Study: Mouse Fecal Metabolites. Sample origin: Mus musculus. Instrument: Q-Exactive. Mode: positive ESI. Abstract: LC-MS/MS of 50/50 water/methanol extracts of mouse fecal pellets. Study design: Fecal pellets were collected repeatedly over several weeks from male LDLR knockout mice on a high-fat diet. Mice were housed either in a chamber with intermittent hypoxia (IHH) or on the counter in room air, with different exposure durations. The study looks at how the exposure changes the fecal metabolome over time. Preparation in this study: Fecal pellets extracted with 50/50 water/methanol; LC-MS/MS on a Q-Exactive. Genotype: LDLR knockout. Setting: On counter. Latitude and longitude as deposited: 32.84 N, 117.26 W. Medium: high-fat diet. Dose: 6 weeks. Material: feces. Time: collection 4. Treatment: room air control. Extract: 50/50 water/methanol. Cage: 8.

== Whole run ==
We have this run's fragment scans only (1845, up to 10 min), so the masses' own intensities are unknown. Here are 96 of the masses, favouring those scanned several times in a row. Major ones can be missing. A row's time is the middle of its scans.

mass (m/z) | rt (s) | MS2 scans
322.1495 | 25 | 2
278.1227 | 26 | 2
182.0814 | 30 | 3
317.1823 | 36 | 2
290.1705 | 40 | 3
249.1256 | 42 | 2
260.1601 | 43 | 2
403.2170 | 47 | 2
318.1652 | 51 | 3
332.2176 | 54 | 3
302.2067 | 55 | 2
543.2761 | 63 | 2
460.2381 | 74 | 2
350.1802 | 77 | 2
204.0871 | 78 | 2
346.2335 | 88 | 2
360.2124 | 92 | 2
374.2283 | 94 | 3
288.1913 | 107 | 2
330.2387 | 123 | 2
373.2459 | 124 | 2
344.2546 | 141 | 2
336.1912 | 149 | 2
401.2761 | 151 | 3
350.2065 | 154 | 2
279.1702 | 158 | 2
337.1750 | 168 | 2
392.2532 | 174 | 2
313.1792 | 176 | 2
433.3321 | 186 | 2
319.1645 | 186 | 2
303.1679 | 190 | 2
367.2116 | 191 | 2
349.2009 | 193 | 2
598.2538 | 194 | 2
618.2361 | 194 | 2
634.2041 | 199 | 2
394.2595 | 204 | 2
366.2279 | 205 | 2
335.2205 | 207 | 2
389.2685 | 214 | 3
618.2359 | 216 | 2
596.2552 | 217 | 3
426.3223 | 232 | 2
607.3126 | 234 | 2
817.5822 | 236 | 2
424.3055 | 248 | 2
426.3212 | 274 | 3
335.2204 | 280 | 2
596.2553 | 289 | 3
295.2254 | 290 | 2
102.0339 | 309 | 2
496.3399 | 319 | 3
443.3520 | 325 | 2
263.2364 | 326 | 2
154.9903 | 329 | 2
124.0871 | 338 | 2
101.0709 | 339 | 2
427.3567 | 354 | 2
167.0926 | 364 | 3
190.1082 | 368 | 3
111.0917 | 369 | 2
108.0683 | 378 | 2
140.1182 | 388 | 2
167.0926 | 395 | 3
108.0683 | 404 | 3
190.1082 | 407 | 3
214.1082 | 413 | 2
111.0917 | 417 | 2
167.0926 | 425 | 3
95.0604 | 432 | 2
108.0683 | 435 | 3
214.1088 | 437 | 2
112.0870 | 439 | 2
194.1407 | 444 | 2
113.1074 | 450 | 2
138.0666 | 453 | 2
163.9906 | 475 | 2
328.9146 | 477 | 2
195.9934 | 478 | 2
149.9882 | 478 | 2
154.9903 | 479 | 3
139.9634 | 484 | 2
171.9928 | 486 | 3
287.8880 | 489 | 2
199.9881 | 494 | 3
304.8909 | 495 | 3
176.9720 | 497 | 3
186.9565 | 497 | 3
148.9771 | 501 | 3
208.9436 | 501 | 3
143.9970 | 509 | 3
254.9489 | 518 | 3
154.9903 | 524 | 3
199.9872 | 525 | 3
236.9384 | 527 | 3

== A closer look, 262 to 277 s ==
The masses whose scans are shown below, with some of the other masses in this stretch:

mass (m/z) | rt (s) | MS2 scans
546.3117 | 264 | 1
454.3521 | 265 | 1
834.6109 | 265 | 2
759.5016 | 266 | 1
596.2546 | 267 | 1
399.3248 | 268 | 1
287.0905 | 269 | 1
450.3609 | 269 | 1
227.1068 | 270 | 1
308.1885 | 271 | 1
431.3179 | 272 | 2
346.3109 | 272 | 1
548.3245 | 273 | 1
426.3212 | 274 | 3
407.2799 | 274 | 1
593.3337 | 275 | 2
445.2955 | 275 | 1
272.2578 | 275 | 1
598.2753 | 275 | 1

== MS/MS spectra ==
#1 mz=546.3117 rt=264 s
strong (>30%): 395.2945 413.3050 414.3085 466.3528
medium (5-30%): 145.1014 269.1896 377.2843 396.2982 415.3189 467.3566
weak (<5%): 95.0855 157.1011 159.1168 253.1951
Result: Ion formula probably C27H48NO8S+. A better scan would help confirm this.

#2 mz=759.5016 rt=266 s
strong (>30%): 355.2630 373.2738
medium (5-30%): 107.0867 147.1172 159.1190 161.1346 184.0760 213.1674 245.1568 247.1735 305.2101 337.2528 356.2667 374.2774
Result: Small ions: 147.1172 C11H15+, 107.0867 C8H11+.

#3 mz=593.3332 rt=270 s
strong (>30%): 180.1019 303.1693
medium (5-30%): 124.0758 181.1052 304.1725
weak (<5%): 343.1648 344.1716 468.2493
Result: Tentatively Urobilinogen, CCC1=C(C)C(Cc2[nH]c(Cc3[nH]c(CC4NC(=O)C(C)=C4CC)c(C)c3CCC(=O)O)c(CCC(=O)O)c2C)NC1=O (C33H44N4O6, [M+H]+). Confidence 0.65. Class: Tetrapyrroles and derivatives.
Peak assignments:
- 124.0758: C7H10NO+
- 180.1019: C10H14NO2+
- 303.1693: C17H23N2O3+
Candidates for C33H44N4O6 [M+H]+, with the chance of each:
- 65% Urobilinogen, CCC1=C(C)C(Cc2[nH]c(Cc3[nH]c(CC4NC(=O)C(C)=C4CC)c(C)c3CCC(=O)O)c(CCC(=O)O)c2C)NC1=O
- 6% CCC1=C(C)C(Cc2[nH]c(Cc3[nH]c(CC4NC(=O)C(CC)=C4C)c(C)c3CCC(=O)O)c(CCC(=O)O)c2C)NC1=O
- 29% none of these

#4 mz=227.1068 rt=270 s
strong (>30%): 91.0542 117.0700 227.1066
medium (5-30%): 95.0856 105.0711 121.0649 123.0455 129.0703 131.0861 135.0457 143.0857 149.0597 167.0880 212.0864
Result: Tentatively Pinosylvin methyl ether, COc1cc(O)cc(C=Cc2ccccc2)c1 (C15H14O2, [M+H]+). Confidence 0.64.
Peak assignments:
- 91.0542: C7H7+
- 95.0856: C7H11+
- 105.0711: C8H9+
- 117.0700: C9H9+
- 121.0649: C8H9O+
- 129.0703: C10H9+
- 131.0861: C10H11+
- 143.0857: C11H11+
- 149.0597: C9H9O2+
- 227.1066: C15H15O2+ precursor
Candidates for C15H14O2 [M+H]+, with the chance of each:
- 64% Pinosylvin methyl ether, COc1cc(O)cc(C=Cc2ccccc2)c1
- 4% C=C1C(OC)=CC(=O)C1C=Cc1ccccc1
- 3% 5-methoxy-2-[(E)-2-phenylethenyl]phenol, COc1ccc(C=Cc2ccccc2)c(O)c1
- 29% none of these

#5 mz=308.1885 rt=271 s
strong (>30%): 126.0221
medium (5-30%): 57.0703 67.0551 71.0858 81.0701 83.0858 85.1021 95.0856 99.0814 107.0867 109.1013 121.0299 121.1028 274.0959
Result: Ion C14H30NO4S+, likely [M+H]+ of C14H29NO4S; structure open. Confidence 0.96.
Peak assignments:
- 57.0703: C4H9+
- 67.0551: C5H7+
- 71.0858: C5H11+
- 81.0701: C6H9+
- 83.0858: C6H11+
- 85.1021: C6H13+
- 95.0856: C7H11+
- 99.0814: C6H11O+
- 107.0867: C8H11+
- 109.1013: C8H13+
- 126.0221: C2H8NO3S+
Candidates for C14H29NO4S [M+H]+, with the chance of each:
- 20% Tau-C12:0, CCCCCCCCCCCC(=O)NCCS(=O)(=O)O
- 80% none of these

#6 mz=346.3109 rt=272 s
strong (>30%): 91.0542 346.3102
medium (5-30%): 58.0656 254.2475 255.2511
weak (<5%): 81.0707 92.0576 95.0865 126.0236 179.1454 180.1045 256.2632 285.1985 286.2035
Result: [M]+ of C23H40NO; a weak lead is CC(=O)CCCCCCCCCCCC[N+](C)(C)Cc1ccccc1 or something close to it. Confidence 0.69.
Peak assignments:
- 58.0656: C3H8N+
- 91.0542: C7H7+
- 254.2475: C16H32NO+
- 256.2632: C16H34NO+
- 346.3102: C23H40NO+ precursor

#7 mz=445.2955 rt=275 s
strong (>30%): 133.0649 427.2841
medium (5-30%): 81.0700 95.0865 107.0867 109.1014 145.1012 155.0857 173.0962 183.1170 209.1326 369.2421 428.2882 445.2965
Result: Ion formula probably C27H41O5+. Confidence 0.54.
Peak assignments:
- 81.0700: C6H9+
- 95.0865: C7H11+
- 107.0867: C8H11+
- 109.1014: C8H13+
- 133.0649: C9H9O+
- 145.1012: C11H13+
- 155.0857: C12H11+
- 173.0962: C12H13O+
- 183.1170: C14H15+
- 209.1326: C16H17+
- 369.2421: C24H33O3+
- 427.2841: C27H39O4+
- 445.2965: C27H41O5+ precursor
Candidates for C27H40O5 [M+H]+, with the chance of each:
- 11% calcitriol 26,23-lactone, C=C1C(=CC=C2CCCC3(C)C2CCC3C(C)CC2CC(C)(O)C(=O)O2)CC(O)CC1O
- 89% none of these

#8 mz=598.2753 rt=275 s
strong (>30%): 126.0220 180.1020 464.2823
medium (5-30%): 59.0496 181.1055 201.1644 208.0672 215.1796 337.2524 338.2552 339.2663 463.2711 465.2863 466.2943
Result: Small ions: 59.0496 C3H7O+.

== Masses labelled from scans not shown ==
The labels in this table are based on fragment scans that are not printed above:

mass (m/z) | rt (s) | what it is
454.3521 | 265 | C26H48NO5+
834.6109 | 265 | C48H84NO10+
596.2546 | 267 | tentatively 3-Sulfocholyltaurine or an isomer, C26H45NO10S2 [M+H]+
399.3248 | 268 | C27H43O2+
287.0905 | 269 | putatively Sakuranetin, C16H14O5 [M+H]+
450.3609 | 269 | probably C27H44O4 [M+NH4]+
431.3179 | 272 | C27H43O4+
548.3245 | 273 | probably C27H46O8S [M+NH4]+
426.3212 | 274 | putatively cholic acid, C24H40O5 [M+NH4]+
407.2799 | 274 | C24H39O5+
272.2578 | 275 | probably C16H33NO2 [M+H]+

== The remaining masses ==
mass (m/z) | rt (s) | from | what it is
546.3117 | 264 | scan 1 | tentatively C27H48NO8S+
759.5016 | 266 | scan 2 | unknown
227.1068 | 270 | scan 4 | tentatively Pinosylvin methyl ether, C15H14O2 [M+H]+
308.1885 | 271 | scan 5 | probably C14H29NO4S [M+H]+
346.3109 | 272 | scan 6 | tentatively CC(=O)CCCCCCCCCCCC[N+](C)(C)Cc1ccccc1 or an isomer, C23H40NO [M]+, usually a lab contaminant
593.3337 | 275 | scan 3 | tentatively Urobilinogen, C33H44N4O6 [M+H]+
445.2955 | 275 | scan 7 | tentatively C27H41O5+
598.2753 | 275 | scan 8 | unknown